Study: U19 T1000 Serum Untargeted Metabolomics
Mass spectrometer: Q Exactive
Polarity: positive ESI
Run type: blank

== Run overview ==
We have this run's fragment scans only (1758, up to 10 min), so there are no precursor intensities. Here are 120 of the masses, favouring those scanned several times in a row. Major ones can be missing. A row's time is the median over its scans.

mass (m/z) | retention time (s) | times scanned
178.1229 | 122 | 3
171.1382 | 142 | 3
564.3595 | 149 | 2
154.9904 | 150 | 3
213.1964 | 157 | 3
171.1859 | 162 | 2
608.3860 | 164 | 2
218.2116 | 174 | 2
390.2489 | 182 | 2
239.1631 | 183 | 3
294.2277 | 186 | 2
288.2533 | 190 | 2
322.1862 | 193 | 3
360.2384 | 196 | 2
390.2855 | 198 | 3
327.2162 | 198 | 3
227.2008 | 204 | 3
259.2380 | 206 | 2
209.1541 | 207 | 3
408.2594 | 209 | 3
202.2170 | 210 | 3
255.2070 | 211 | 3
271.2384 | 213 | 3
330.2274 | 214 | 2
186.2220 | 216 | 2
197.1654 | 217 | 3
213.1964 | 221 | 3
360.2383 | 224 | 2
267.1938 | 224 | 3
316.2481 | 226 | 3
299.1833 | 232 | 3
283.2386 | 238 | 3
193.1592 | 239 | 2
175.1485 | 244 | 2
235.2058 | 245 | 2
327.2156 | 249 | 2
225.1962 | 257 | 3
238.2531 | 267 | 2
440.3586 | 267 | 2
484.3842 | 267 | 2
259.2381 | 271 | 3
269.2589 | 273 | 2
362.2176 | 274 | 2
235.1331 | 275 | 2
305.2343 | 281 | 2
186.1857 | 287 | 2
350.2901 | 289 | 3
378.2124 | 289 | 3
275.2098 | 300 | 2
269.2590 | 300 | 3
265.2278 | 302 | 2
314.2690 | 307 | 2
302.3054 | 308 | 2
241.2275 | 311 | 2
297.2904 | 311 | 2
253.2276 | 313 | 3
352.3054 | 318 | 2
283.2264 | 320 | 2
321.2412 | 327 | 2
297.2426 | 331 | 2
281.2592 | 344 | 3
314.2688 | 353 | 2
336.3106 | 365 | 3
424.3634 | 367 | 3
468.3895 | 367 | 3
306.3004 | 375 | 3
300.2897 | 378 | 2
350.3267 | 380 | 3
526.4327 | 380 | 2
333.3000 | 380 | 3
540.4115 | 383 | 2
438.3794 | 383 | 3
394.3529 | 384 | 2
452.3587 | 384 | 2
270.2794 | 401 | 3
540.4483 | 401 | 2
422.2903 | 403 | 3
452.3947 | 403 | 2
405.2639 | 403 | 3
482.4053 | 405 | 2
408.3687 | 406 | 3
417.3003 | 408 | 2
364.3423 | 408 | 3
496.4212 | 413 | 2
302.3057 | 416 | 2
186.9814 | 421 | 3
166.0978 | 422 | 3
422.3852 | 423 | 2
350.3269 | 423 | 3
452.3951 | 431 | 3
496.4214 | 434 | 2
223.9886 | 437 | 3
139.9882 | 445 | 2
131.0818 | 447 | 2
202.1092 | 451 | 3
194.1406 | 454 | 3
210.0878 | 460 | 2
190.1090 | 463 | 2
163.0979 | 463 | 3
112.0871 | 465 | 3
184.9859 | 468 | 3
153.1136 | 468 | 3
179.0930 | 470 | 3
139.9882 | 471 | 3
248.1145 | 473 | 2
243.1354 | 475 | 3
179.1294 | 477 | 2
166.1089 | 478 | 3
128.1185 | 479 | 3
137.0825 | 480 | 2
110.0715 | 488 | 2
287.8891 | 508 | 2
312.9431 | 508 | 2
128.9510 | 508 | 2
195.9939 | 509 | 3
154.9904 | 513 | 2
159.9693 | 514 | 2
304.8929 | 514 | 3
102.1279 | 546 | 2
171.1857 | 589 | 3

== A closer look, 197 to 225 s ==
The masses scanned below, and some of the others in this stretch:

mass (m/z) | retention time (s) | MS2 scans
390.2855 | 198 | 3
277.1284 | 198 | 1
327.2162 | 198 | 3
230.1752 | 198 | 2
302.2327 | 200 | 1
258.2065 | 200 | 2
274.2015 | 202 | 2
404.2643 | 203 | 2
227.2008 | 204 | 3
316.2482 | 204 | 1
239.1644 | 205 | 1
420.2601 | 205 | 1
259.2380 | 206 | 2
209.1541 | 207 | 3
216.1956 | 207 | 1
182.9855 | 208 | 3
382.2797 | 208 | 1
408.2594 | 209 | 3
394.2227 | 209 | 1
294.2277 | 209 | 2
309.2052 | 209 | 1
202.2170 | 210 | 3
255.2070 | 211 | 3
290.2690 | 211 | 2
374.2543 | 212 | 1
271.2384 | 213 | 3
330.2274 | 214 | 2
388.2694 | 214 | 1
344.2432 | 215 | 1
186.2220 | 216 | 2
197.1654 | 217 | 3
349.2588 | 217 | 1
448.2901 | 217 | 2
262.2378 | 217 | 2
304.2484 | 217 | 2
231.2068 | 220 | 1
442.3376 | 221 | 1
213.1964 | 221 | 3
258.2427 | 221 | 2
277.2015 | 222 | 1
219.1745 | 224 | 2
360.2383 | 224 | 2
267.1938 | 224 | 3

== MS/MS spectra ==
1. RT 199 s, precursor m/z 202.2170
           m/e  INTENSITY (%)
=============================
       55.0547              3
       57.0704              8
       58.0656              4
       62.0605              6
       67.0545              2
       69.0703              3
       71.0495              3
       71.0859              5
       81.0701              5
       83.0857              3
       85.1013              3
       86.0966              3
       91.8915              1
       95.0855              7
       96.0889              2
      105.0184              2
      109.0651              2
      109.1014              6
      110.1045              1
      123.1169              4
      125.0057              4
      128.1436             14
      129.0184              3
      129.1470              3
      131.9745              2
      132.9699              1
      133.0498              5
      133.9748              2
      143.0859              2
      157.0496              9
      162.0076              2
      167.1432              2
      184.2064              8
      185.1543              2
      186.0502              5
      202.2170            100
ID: C12H28NO+; most likely C12H27NO as [M+H]+. No structure assigned.
Fragment ions:
- m/z 55.0547 C4H7+
- m/z 57.0704 C4H9+ (loss of C8H19NO)
- m/z 58.0656 C3H8N+ (loss of C9H20O)
- m/z 62.0605 C2H8NO+ (loss of C10H20)
- m/z 67.0545 C5H7+
- m/z 69.0703 C5H9+
- m/z 71.0495 C4H7O+
- m/z 71.0859 C5H11+ (loss of C7H17NO)
- m/z 81.0701 C6H9+
- m/z 83.0857 C6H11+
- m/z 85.1013 C6H13+ (loss of C6H15NO)
- m/z 86.0966 C5H12N+ (loss of C7H16O)
- m/z 95.0855 C7H11+
- m/z 109.1014 C8H13+
- m/z 128.1436 C8H18N+ (loss of C4H10O)
- m/z 184.2064 C12H26N+ (loss of H2O)
- m/z 202.2170 C12H28NO+ (precursor)

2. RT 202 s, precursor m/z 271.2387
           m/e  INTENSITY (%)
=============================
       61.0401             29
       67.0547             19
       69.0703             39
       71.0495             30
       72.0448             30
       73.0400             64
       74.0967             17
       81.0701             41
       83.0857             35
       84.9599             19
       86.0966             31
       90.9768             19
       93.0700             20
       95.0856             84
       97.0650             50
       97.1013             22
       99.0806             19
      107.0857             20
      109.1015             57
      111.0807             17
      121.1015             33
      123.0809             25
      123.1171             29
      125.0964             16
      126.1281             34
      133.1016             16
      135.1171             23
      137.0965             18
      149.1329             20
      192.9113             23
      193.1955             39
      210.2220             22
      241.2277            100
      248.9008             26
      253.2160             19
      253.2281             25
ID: Level 4: C15H30N2O2 | [M+H]+.
Fragment ions:
- m/z 67.0547 C5H7+
- m/z 69.0703 C5H9+
- m/z 71.0495 C4H7O+
- m/z 72.0448 C3H6NO+ (loss of C12H25NO)
- m/z 73.0400 C2H5N2O+ (loss of C13H26O)
- m/z 74.0967 C4H12N+ (loss of C11H19NO2)
- m/z 81.0701 C6H9+ (loss of C9H22N2O2)
- m/z 83.0857 C6H11+ (loss of C9H20N2O2)
- m/z 86.0966 C5H12N+ (loss of C10H19NO2)
- m/z 93.0700 C7H9+
- m/z 95.0856 C7H11+ (loss of C8H20N2O2)
- m/z 97.0650 C6H9O+ (loss of C9H22N2O)
- m/z 97.1013 C7H13+ (loss of C8H18N2O2)
- m/z 99.0806 C6H11O+ (loss of C9H20N2O)
- m/z 107.0857 C8H11+
- m/z 109.1015 C8H13+ (loss of C7H18N2O2)
- m/z 111.0807 C7H11O+ (loss of C8H20N2O)
- m/z 123.0809 C8H11O+
- m/z 125.0964 C8H13O+ (loss of C7H18N2O)
- m/z 126.1281 C8H16N+ (loss of C7H15NO2)
- m/z 133.1016 C10H13+
- m/z 135.1171 C10H15+
- m/z 137.0965 C9H13O+
- m/z 149.1329 C11H17+
- m/z 193.1955 C14H25+ (loss of CH6N2O2)
- m/z 210.2220 C14H28N+ (loss of CH3NO2)
- m/z 241.2277 C14H29N2O+ (loss of CH2O)
- m/z 253.2281 C15H29N2O+ (loss of H2O)

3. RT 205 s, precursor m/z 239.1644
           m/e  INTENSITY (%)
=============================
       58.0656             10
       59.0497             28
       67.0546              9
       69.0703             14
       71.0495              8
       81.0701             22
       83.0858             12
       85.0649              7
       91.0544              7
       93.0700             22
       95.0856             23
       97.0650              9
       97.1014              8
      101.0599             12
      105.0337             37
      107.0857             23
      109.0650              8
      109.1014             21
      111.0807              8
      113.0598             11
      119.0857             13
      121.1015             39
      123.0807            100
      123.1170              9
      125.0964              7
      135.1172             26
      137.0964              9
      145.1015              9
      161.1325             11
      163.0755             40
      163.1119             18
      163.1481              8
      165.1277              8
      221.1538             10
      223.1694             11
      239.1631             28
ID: Tentative composition C14H23O3+.
Fragment ions:
- m/z 59.0497 C3H7O+ (loss of C11H16O2)
- m/z 67.0546 C5H7+ (loss of C9H16O3)
- m/z 69.0703 C5H9+ (loss of C9H14O3)
- m/z 71.0495 C4H7O+ (loss of C10H16O2)
- m/z 81.0701 C6H9+ (loss of C8H14O3)
- m/z 83.0858 C6H11+ (loss of C8H12O3)
- m/z 85.0649 C5H9O+ (loss of C9H14O2)
- m/z 91.0544 C7H7+ (loss of C7H16O3)
- m/z 93.0700 C7H9+ (loss of C7H14O3)
- m/z 95.0856 C7H11+ (loss of C7H12O3)
- m/z 97.0650 C6H9O+ (loss of C8H14O2)
- m/z 97.1014 C7H13+ (loss of C7H10O3)
- m/z 101.0599 C5H9O2+ (loss of C9H14O)
- m/z 105.0337 C7H5O+
- m/z 107.0857 C8H11+ (loss of C6H12O3)
- m/z 109.0650 C7H9O+ (loss of C7H14O2)
- m/z 109.1014 C8H13+ (loss of C6H10O3)
- m/z 111.0807 C7H11O+ (loss of C7H12O2)
- m/z 113.0598 C6H9O2+ (loss of C8H14O)
- m/z 119.0857 C9H11+ (loss of C5H12O3)
- m/z 123.0807 C8H11O+ (loss of C6H12O2)
- m/z 125.0964 C8H13O+ (loss of C6H10O2)
- m/z 135.1172 C10H15+ (loss of C4H8O3)
- m/z 137.0964 C9H13O+ (loss of C5H10O2)
- m/z 145.1015 C11H13+
- m/z 161.1325 C12H17+ (loss of C2H6O3)
- m/z 163.1119 C11H15O+ (loss of C3H8O2)
- m/z 163.1481 C12H19+ (loss of C2H4O3)
- m/z 165.1277 C11H17O+ (loss of C3H6O2)
- m/z 221.1538 C14H21O2+ (loss of H2O)
- m/z 239.1631 C14H23O3+ (precursor)

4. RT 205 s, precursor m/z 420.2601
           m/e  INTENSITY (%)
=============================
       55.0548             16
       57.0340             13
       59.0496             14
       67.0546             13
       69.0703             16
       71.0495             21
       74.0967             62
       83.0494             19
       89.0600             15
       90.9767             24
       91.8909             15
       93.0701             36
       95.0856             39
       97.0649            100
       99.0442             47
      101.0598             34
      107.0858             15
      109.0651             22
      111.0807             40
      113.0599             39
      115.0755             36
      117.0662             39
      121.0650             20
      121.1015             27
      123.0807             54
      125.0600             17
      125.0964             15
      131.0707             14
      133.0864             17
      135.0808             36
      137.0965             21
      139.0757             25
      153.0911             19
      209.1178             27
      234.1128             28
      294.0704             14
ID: Composition C20H38NO8+; not identified further.
Fragment ions:
- m/z 55.0548 C4H7+
- m/z 57.0340 C3H5O+
- m/z 59.0496 C3H7O+
- m/z 67.0546 C5H7+
- m/z 69.0703 C5H9+
- m/z 71.0495 C4H7O+
- m/z 83.0494 C5H7O+
- m/z 89.0600 C4H9O2+
- m/z 93.0701 C7H9+
- m/z 95.0856 C7H11+
- m/z 97.0649 C6H9O+
- m/z 99.0442 C5H7O2+
- m/z 101.0598 C5H9O2+
- m/z 107.0858 C8H11+
- m/z 109.0651 C7H9O+
- m/z 111.0807 C7H11O+
- m/z 113.0599 C6H9O2+
- m/z 115.0755 C6H11O2+
- m/z 121.0650 C8H9O+
- m/z 123.0807 C8H11O+
- m/z 125.0600 C7H9O2+
- m/z 125.0964 C8H13O+
- m/z 131.0707 C6H11O3+
- m/z 133.0864 C6H13O3+
- m/z 135.0808 C9H11O+
- m/z 137.0965 C9H13O+
- m/z 139.0757 C8H11O2+
- m/z 153.0911 C9H13O2+
- m/z 209.1178 C12H17O3+

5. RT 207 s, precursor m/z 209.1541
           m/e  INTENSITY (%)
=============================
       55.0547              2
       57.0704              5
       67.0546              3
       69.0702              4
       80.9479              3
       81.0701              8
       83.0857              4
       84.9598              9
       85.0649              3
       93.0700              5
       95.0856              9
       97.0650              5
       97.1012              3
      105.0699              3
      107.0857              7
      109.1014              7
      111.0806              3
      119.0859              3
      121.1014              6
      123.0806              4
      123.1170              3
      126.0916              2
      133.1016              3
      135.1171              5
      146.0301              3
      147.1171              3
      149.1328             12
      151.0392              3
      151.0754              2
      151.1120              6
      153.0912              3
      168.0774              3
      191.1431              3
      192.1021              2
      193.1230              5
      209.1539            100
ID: Composition C13H21O2+; not identified further.
Fragment ions:
- m/z 55.0547 C4H7+ (loss of C9H14O2)
- m/z 57.0704 C4H9+ (loss of C9H12O2)
- m/z 67.0546 C5H7+ (loss of C8H14O2)
- m/z 69.0702 C5H9+ (loss of C8H12O2)
- m/z 81.0701 C6H9+ (loss of C7H12O2)
- m/z 83.0857 C6H11+ (loss of C7H10O2)
- m/z 85.0649 C5H9O+ (loss of C8H12O)
- m/z 93.0700 C7H9+ (loss of C6H12O2)
- m/z 95.0856 C7H11+ (loss of C6H10O2)
- m/z 97.0650 C6H9O+ (loss of C7H12O)
- m/z 97.1012 C7H13+ (loss of C6H8O2)
- m/z 105.0699 C8H9+ (loss of C5H12O2)
- m/z 107.0857 C8H11+ (loss of C5H10O2)
- m/z 109.1014 C8H13+ (loss of C5H8O2)
- m/z 111.0806 C7H11O+ (loss of C6H10O)
- m/z 119.0859 C9H11+ (loss of C4H10O2)
- m/z 123.0806 C8H11O+ (loss of C5H10O)
- m/z 133.1016 C10H13+ (loss of C3H8O2)
- m/z 135.1171 C10H15+ (loss of C3H6O2)
- m/z 147.1171 C11H15+ (loss of C2H6O2)
- m/z 149.1328 C11H17+ (loss of C2H4O2)
- m/z 151.0754 C9H11O2+ (loss of C4H10)
- m/z 151.1120 C10H15O+ (loss of C3H6O)
- m/z 153.0912 C9H13O2+ (loss of C4H8)
- m/z 191.1431 C13H19O+ (loss of H2O)
- m/z 193.1230 C12H17O2+ (loss of CH4)
- m/z 209.1539 C13H21O2+ (precursor)

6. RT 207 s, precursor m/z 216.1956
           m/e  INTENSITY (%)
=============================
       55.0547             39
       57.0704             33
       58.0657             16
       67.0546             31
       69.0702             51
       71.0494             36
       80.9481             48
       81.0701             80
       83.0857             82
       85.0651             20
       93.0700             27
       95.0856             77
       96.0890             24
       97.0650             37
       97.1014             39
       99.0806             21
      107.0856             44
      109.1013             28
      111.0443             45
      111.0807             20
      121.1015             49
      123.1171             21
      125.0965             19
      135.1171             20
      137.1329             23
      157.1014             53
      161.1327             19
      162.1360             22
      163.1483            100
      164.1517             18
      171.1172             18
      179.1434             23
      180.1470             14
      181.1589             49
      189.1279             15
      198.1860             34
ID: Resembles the [M+H]+ spectrum of 12-Hydroxy lauric acid (O=C(O)CCCCCCCCCCCO, m/z 217.1798); the precursor differs by +HN -O. Formula C12H25NO2, [M+H]+. Treat the relationship as a lead only.
Fragment ions:
- m/z 55.0547 C4H7+ (loss of C8H19NO2)
- m/z 57.0704 C4H9+ (loss of C8H17NO2)
- m/z 58.0657 C3H8N+ (loss of C9H18O2)
- m/z 67.0546 C5H7+
- m/z 69.0702 C5H9+ (loss of C7H17NO2)
- m/z 71.0494 C4H7O+ (loss of C8H19NO)
- m/z 81.0701 C6H9+
- m/z 83.0857 C6H11+ (loss of C6H15NO2)
- m/z 85.0651 C5H9O+ (loss of C7H17NO)
- m/z 93.0700 C7H9+
- m/z 95.0856 C7H11+
- m/z 97.0650 C6H9O+
- m/z 97.1014 C7H13+ (loss of C5H13NO2)
- m/z 99.0806 C6H11O+ (loss of C6H15NO)
- m/z 107.0856 C8H11+
- m/z 109.1013 C8H13+
- m/z 111.0807 C7H11O+
- m/z 135.1171 C10H15+
- m/z 163.1483 C12H19+ (loss of 2 H2O + NH3)
- m/z 181.1589 C12H21O+ (loss of H2O + NH3)
- m/z 198.1860 C12H24NO+ (loss of H2O)

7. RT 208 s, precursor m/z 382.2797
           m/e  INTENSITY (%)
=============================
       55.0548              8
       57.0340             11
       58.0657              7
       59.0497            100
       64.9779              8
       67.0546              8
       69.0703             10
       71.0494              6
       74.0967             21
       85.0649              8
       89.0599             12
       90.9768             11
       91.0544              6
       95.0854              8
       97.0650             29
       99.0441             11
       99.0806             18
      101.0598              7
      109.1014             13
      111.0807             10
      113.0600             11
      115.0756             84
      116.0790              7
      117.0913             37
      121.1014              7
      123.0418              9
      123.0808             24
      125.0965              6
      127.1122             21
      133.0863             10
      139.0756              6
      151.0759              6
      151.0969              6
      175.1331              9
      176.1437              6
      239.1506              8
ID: Composition C18H40NO7+; not identified further.
Fragment ions:
- m/z 55.0548 C4H7+
- m/z 57.0340 C3H5O+
- m/z 59.0497 C3H7O+
- m/z 67.0546 C5H7+
- m/z 69.0703 C5H9+
- m/z 71.0494 C4H7O+
- m/z 85.0649 C5H9O+
- m/z 89.0599 C4H9O2+
- m/z 91.0544 C7H7+
- m/z 95.0854 C7H11+
- m/z 97.0650 C6H9O+
- m/z 99.0441 C5H7O2+
- m/z 99.0806 C6H11O+
- m/z 101.0598 C5H9O2+
- m/z 109.1014 C8H13+
- m/z 111.0807 C7H11O+
- m/z 113.0600 C6H9O2+
- m/z 115.0756 C6H11O2+
- m/z 117.0913 C6H13O2+
- m/z 123.0808 C8H11O+
- m/z 125.0965 C8H13O+
- m/z 127.1122 C8H15O+
- m/z 133.0863 C6H13O3+
- m/z 139.0756 C8H11O2+
- m/z 151.0759 C9H11O2+
- m/z 151.0969 C6H15O4+
- m/z 175.1331 C9H19O3+
- m/z 176.1437 C12H18N+
- m/z 239.1506 C10H23O6+ (loss of C8H17NO)

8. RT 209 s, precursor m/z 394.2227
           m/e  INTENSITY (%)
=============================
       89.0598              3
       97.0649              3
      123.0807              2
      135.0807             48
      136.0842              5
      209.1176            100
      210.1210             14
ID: Composition C21H32NO6+; not identified further. Class: Benzene and substituted derivatives.
Fragment ions:
- m/z 135.0807 C9H11O+
- m/z 209.1176 C12H17O3+ (loss of C9H15NO3)

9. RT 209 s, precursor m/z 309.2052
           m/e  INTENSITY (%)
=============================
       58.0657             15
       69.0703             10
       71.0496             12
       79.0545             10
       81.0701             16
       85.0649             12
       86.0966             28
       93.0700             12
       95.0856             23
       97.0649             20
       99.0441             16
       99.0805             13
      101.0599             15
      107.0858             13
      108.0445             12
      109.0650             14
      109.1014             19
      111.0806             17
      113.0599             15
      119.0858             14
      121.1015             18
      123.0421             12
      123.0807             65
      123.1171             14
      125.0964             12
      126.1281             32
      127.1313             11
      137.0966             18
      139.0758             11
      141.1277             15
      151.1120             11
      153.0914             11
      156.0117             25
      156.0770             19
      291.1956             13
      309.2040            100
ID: Losses from the precursor: H2O to 291.1956. Low-mass fragments fit 137.0966 C9H13O+, 126.1281 C8H16N+, 119.0858 C9H11+, 109.1014 C8H13+, 107.0858 C8H11+, 95.0856 C7H11+, 93.0700 C7H9+, 86.0966 C5H12N+, 81.0701 C6H9+, 79.0545 C6H7+, 71.0496 C4H7O+, 69.0703 C5H9+, 58.0657 C3H8N+.

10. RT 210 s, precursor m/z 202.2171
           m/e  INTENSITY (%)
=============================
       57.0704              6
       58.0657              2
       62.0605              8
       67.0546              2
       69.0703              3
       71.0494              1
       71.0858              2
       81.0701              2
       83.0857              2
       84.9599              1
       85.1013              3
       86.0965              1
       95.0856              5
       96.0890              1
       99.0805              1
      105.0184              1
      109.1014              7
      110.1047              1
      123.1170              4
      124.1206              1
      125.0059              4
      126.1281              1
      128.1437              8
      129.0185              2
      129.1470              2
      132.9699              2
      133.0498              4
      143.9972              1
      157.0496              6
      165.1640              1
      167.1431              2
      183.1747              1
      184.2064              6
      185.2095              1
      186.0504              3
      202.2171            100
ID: C12H28NO+; most likely C12H27NO as [M+H]+. No structure assigned.
Fragment ions:
- m/z 57.0704 C4H9+ (loss of C8H19NO)
- m/z 58.0657 C3H8N+ (loss of C9H20O)
- m/z 62.0605 C2H8NO+ (loss of C10H20)
- m/z 67.0546 C5H7+
- m/z 69.0703 C5H9+
- m/z 71.0494 C4H7O+
- m/z 71.0858 C5H11+ (loss of C7H17NO)
- m/z 81.0701 C6H9+
- m/z 83.0857 C6H11+
- m/z 85.1013 C6H13+ (loss of C6H15NO)
- m/z 86.0965 C5H12N+ (loss of C7H16O)
- m/z 95.0856 C7H11+
- m/z 99.0805 C6H11O+
- m/z 109.1014 C8H13+
- m/z 128.1437 C8H18N+ (loss of C4H10O)
- m/z 184.2064 C12H26N+ (loss of H2O)
- m/z 202.2171 C12H28NO+ (precursor)

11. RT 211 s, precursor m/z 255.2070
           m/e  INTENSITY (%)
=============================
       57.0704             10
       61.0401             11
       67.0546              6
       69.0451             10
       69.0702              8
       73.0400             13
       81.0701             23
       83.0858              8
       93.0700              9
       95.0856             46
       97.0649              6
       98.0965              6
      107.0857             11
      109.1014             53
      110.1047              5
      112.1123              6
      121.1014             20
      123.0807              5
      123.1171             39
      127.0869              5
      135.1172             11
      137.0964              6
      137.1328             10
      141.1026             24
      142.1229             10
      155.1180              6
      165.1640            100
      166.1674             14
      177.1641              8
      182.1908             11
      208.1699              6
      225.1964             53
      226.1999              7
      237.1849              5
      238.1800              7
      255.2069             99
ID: Tentative composition C14H27N2O2+.
Fragment ions:
- m/z 57.0704 C4H9+ (loss of C10H18N2O2)
- m/z 67.0546 C5H7+ (loss of C9H20N2O2)
- m/z 69.0451 C3H5N2+ (loss of C11H22O2)
- m/z 69.0702 C5H9+ (loss of C9H18N2O2)
- m/z 73.0400 C2H5N2O+ (loss of C12H22O)
- m/z 81.0701 C6H9+ (loss of C8H18N2O2)
- m/z 83.0858 C6H11+ (loss of C8H16N2O2)
- m/z 93.0700 C7H9+ (loss of C7H18N2O2)
- m/z 95.0856 C7H11+ (loss of C7H16N2O2)
- m/z 97.0649 C6H9O+ (loss of C8H18N2O)
- m/z 98.0965 C6H12N+ (loss of C8H15NO2)
- m/z 107.0857 C8H11+ (loss of C6H16N2O2)
- m/z 109.1014 C8H13+ (loss of C6H14N2O2)
- m/z 112.1123 C7H14N+ (loss of C7H13NO2)
- m/z 123.0807 C8H11O+ (loss of C6H16N2O)
- m/z 127.0869 C6H11N2O+ (loss of C8H16O)
- m/z 135.1172 C10H15+ (loss of C4H12N2O2)
- m/z 137.0964 C9H13O+ (loss of C5H14N2O)
- m/z 137.1328 C10H17+ (loss of C4H10N2O2)
- m/z 141.1026 C7H13N2O+ (loss of C7H14O)
- m/z 142.1229 C8H16NO+ (loss of C6H11NO)
- m/z 155.1180 C8H15N2O+ (loss of C6H12O)
- m/z 165.1640 C12H21+ (loss of C2H6N2O2)
- m/z 177.1641 C13H21+ (loss of CH6N2O2)
- m/z 182.1908 C12H24N+ (loss of C2H3NO2)
- m/z 208.1699 C13H22NO+ (loss of CH5NO)
- m/z 225.1964 C13H25N2O+ (loss of CH2O)
- m/z 238.1800 C14H24NO2+ (loss of NH3)
- m/z 255.2069 C14H27N2O2+ (precursor)

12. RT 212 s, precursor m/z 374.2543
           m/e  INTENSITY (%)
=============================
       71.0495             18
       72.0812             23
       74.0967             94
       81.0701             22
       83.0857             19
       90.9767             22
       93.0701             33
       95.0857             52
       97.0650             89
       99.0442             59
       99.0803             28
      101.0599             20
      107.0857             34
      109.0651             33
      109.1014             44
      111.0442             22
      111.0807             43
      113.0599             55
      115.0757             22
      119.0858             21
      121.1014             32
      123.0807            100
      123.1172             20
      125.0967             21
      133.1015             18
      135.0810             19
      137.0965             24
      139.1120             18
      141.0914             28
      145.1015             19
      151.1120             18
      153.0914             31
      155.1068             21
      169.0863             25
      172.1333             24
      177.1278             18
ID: Composition C19H36NO6+; not identified further.
Fragment ions:
- m/z 71.0495 C4H7O+
- m/z 81.0701 C6H9+
- m/z 83.0857 C6H11+
- m/z 93.0701 C7H9+
- m/z 95.0857 C7H11+
- m/z 97.0650 C6H9O+
- m/z 99.0442 C5H7O2+
- m/z 99.0803 C6H11O+
- m/z 101.0599 C5H9O2+
- m/z 107.0857 C8H11+
- m/z 109.0651 C7H9O+
- m/z 109.1014 C8H13+
- m/z 111.0442 C6H7O2+
- m/z 111.0807 C7H11O+
- m/z 113.0599 C6H9O2+
- m/z 115.0757 C6H11O2+
- m/z 119.0858 C9H11+
- m/z 123.0807 C8H11O+
- m/z 125.0967 C8H13O+
- m/z 133.1015 C10H13+
- m/z 135.0810 C9H11O+
- m/z 137.0965 C9H13O+
- m/z 139.1120 C9H15O+
- m/z 141.0914 C8H13O2+
- m/z 145.1015 C11H13+
- m/z 151.1120 C10H15O+
- m/z 153.0914 C9H13O2+
- m/z 155.1068 C9H15O2+
- m/z 169.0863 C9H13O3+
- m/z 172.1333 C9H18NO2+
- m/z 177.1278 C12H17O+

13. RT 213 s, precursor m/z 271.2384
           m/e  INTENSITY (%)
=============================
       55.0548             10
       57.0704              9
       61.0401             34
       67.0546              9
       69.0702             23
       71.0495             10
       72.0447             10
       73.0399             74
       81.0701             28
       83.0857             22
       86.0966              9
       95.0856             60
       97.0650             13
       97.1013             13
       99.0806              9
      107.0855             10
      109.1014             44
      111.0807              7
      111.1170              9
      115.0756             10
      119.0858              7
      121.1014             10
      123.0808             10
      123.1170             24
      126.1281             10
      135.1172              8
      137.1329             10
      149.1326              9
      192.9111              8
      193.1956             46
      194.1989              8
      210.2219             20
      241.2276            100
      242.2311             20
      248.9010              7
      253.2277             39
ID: Formula C15H30N2O2 ([M+H]+), rings plus double bonds: 2. No structure assigned.
Fragment ions:
- m/z 55.0548 C4H7+
- m/z 57.0704 C4H9+
- m/z 67.0546 C5H7+
- m/z 69.0702 C5H9+
- m/z 71.0495 C4H7O+
- m/z 72.0447 C3H6NO+ (loss of C12H25NO)
- m/z 73.0399 C2H5N2O+ (loss of C13H26O)
- m/z 81.0701 C6H9+ (loss of C9H22N2O2)
- m/z 83.0857 C6H11+ (loss of C9H20N2O2)
- m/z 86.0966 C5H12N+ (loss of C10H19NO2)
- m/z 95.0856 C7H11+ (loss of C8H20N2O2)
- m/z 97.0650 C6H9O+ (loss of C9H22N2O)
- m/z 97.1013 C7H13+ (loss of C8H18N2O2)
- m/z 99.0806 C6H11O+ (loss of C9H20N2O)
- m/z 107.0855 C8H11+
- m/z 109.1014 C8H13+ (loss of C7H18N2O2)
- m/z 111.0807 C7H11O+ (loss of C8H20N2O)
- m/z 111.1170 C8H15+ (loss of C7H16N2O2)
- m/z 115.0756 C6H11O2+ (loss of C9H20N2)
- m/z 119.0858 C9H11+
- m/z 123.0808 C8H11O+
- m/z 126.1281 C8H16N+ (loss of C7H15NO2)
- m/z 135.1172 C10H15+
- m/z 137.1329 C10H17+ (loss of C5H14N2O2)
- m/z 149.1326 C11H17+
- m/z 193.1956 C14H25+ (loss of CH6N2O2)
- m/z 210.2219 C14H28N+ (loss of CH3NO2)
- m/z 241.2276 C14H29N2O+ (loss of CH2O)
- m/z 253.2277 C15H29N2O+ (loss of H2O)

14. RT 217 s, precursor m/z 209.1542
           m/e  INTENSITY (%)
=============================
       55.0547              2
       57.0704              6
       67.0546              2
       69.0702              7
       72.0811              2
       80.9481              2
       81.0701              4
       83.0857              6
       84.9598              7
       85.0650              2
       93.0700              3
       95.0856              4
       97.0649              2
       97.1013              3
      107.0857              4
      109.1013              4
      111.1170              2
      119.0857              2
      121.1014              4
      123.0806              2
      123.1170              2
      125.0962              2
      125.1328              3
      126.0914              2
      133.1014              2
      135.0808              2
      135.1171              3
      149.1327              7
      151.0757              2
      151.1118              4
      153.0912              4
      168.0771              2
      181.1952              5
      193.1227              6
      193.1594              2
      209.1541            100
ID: Losses from the precursor: C4H8 to 153.0912, C2H4O2 to 149.1327. Low-mass fragments fit 149.1327 C11H17+, 135.1171 C10H15+, 133.1014 C10H13+, 125.1328 C9H17+, 119.0857 C9H11+, 111.1170 C8H15+, 109.1013 C8H13+, 107.0857 C8H11+, 97.1013 C7H13+, 95.0856 C7H11+, 93.0700 C7H9+, 83.0857 C6H11+, 81.0701 C6H9+, 72.0811 C4H10N+, 69.0702 C5H9+, 67.0546 C5H7+, 57.0704 C4H9+, 55.0547 C4H7+.

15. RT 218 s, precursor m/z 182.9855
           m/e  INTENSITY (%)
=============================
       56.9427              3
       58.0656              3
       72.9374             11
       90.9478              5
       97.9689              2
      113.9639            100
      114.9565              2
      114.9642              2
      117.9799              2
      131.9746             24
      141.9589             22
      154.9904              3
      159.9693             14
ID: Reads as inorganic or metal-containing ion.

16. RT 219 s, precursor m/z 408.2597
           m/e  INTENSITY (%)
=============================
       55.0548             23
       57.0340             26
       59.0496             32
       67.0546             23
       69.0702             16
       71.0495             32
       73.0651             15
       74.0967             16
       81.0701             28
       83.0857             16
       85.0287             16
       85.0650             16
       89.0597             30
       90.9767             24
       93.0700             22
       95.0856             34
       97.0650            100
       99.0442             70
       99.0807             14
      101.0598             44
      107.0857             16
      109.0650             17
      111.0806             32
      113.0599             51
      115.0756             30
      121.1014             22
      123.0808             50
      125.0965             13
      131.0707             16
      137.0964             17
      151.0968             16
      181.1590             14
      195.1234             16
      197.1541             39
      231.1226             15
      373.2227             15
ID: C19H38NO8+; most likely C19H34O8 as [M+NH4]+. No structure assigned.
Fragment ions:
- m/z 55.0548 C4H7+
- m/z 57.0340 C3H5O+
- m/z 59.0496 C3H7O+
- m/z 67.0546 C5H7+
- m/z 69.0702 C5H9+
- m/z 71.0495 C4H7O+
- m/z 73.0651 C4H9O+
- m/z 81.0701 C6H9+
- m/z 83.0857 C6H11+
- m/z 85.0287 C4H5O2+
- m/z 85.0650 C5H9O+
- m/z 89.0597 C4H9O2+
- m/z 93.0700 C7H9+
- m/z 95.0856 C7H11+
- m/z 97.0650 C6H9O+
- m/z 99.0442 C5H7O2+
- m/z 99.0807 C6H11O+
- m/z 101.0598 C5H9O2+
- m/z 107.0857 C8H11+
- m/z 109.0650 C7H9O+
- m/z 111.0806 C7H11O+
- m/z 113.0599 C6H9O2+
- m/z 115.0756 C6H11O2+
- m/z 123.0808 C8H11O+
- m/z 125.0965 C8H13O+
- m/z 131.0707 C6H11O3+
- m/z 137.0964 C9H13O+
- m/z 151.0968 C6H15O4+
- m/z 181.1590 C12H21O+
- m/z 195.1234 C8H19O5+
- m/z 197.1541 C12H21O2+
- m/z 231.1226 C11H19O5+ (loss of C8H19NO3)
- m/z 373.2227 C19H33O7+ (loss of H2O + NH3)

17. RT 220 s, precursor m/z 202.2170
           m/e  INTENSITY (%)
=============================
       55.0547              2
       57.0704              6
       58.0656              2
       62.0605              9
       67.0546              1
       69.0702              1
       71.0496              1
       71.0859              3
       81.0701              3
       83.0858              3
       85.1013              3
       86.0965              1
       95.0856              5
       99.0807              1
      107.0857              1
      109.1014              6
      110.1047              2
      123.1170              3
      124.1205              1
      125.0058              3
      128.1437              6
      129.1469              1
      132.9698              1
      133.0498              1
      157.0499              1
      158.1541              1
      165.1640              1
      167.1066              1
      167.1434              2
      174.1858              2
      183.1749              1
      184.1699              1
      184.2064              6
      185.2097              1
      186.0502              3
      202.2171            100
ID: C12H28NO+; most likely C12H27NO as [M+H]+. No structure assigned.
Fragment ions:
- m/z 55.0547 C4H7+
- m/z 57.0704 C4H9+ (loss of C8H19NO)
- m/z 58.0656 C3H8N+ (loss of C9H20O)
- m/z 62.0605 C2H8NO+ (loss of C10H20)
- m/z 67.0546 C5H7+
- m/z 69.0702 C5H9+
- m/z 71.0496 C4H7O+
- m/z 71.0859 C5H11+ (loss of C7H17NO)
- m/z 81.0701 C6H9+
- m/z 83.0858 C6H11+
- m/z 85.1013 C6H13+ (loss of C6H15NO)
- m/z 86.0965 C5H12N+ (loss of C7H16O)
- m/z 95.0856 C7H11+
- m/z 99.0807 C6H11O+
- m/z 109.1014 C8H13+
- m/z 128.1437 C8H18N+ (loss of C4H10O)
- m/z 158.1541 C9H20NO+ (loss of C3H8)
- m/z 174.1858 C10H24NO+ (loss of C2H4)
- m/z 184.2064 C12H26N+ (loss of H2O)
- m/z 202.2171 C12H28NO+ (precursor)

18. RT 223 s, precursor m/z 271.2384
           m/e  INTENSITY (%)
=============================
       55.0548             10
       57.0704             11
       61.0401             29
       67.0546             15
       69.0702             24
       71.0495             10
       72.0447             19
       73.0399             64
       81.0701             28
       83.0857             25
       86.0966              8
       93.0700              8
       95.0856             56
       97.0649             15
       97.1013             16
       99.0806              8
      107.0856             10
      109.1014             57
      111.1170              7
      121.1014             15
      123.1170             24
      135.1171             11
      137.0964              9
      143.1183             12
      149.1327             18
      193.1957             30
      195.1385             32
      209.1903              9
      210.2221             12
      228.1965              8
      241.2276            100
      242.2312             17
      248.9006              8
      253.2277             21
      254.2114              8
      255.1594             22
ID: Ion C15H31N2O2+; neutral C15H30N2O2, RDBE 2; structure open.
Fragment ions:
- m/z 55.0548 C4H7+
- m/z 57.0704 C4H9+
- m/z 67.0546 C5H7+
- m/z 69.0702 C5H9+
- m/z 71.0495 C4H7O+
- m/z 72.0447 C3H6NO+ (loss of C12H25NO)
- m/z 73.0399 C2H5N2O+ (loss of C13H26O)
- m/z 81.0701 C6H9+ (loss of C9H22N2O2)
- m/z 83.0857 C6H11+ (loss of C9H20N2O2)
- m/z 86.0966 C5H12N+ (loss of C10H19NO2)
- m/z 93.0700 C7H9+
- m/z 95.0856 C7H11+ (loss of C8H20N2O2)
- m/z 97.0649 C6H9O+ (loss of C9H22N2O)
- m/z 97.1013 C7H13+ (loss of C8H18N2O2)
- m/z 99.0806 C6H11O+ (loss of C9H20N2O)
- m/z 107.0856 C8H11+
- m/z 109.1014 C8H13+ (loss of C7H18N2O2)
- m/z 111.1170 C8H15+ (loss of C7H16N2O2)
- m/z 135.1171 C10H15+
- m/z 137.0964 C9H13O+
- m/z 143.1183 C7H15N2O+ (loss of C8H16O)
- m/z 149.1327 C11H17+
- m/z 193.1957 C14H25+ (loss of CH6N2O2)
- m/z 209.1903 C14H25O+ (loss of CH6N2O)
- m/z 210.2221 C14H28N+ (loss of CH3NO2)
- m/z 228.1965 C13H26NO2+ (loss of C2H5N)
- m/z 241.2276 C14H29N2O+ (loss of CH2O)
- m/z 253.2277 C15H29N2O+ (loss of H2O)
- m/z 254.2114 C15H28NO2+ (loss of NH3)

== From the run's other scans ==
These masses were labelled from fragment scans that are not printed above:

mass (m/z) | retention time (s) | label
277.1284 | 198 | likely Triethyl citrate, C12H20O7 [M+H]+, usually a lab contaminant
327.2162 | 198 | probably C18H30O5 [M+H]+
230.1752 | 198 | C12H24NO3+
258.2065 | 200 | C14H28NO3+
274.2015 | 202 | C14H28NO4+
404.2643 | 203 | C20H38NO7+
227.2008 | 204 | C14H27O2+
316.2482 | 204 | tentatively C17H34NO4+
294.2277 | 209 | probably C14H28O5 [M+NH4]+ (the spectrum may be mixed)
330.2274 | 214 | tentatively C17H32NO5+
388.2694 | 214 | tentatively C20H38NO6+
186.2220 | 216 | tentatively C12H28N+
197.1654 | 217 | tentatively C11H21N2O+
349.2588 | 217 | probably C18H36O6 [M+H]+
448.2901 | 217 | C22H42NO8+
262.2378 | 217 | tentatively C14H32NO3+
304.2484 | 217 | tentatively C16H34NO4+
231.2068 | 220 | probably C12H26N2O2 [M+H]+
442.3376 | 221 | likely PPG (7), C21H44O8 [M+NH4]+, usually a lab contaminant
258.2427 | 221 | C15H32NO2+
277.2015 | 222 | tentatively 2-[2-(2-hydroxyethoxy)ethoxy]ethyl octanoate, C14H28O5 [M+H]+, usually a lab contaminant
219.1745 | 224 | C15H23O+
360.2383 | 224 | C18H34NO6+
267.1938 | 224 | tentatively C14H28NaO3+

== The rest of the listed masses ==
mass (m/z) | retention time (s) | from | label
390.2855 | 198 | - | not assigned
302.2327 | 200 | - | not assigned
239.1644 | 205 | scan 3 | tentatively C14H23O3+
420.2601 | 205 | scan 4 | C20H38NO8+
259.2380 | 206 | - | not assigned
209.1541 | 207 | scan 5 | C13H21O2+
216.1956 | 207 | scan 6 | probably C12H25NO2 [M+H]+
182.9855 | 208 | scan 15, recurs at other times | probably an inorganic or metal-containing ion (perhaps background, or a peak's tail)
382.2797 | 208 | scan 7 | C18H40NO7+
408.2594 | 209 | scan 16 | probably C19H34O8 [M+NH4]+
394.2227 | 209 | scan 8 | C21H32NO6+
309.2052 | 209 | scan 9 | not assigned
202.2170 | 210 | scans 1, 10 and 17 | probably C12H27NO [M+H]+
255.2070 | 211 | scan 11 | tentatively C14H27N2O2+
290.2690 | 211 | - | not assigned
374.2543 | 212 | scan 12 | C19H36NO6+
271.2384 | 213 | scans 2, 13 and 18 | probably C15H30N2O2 [M+H]+
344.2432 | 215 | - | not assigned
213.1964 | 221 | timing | probably [M+H-H2O]+ of the molecule that gives 231.2068 (C12H26N2O2)

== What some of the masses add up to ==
- At 220 s, 2 masses probably come from one molecule, C12H26N2O2: 231.2068 [M+H]+ and 213.1964 [M+H-H2O]+.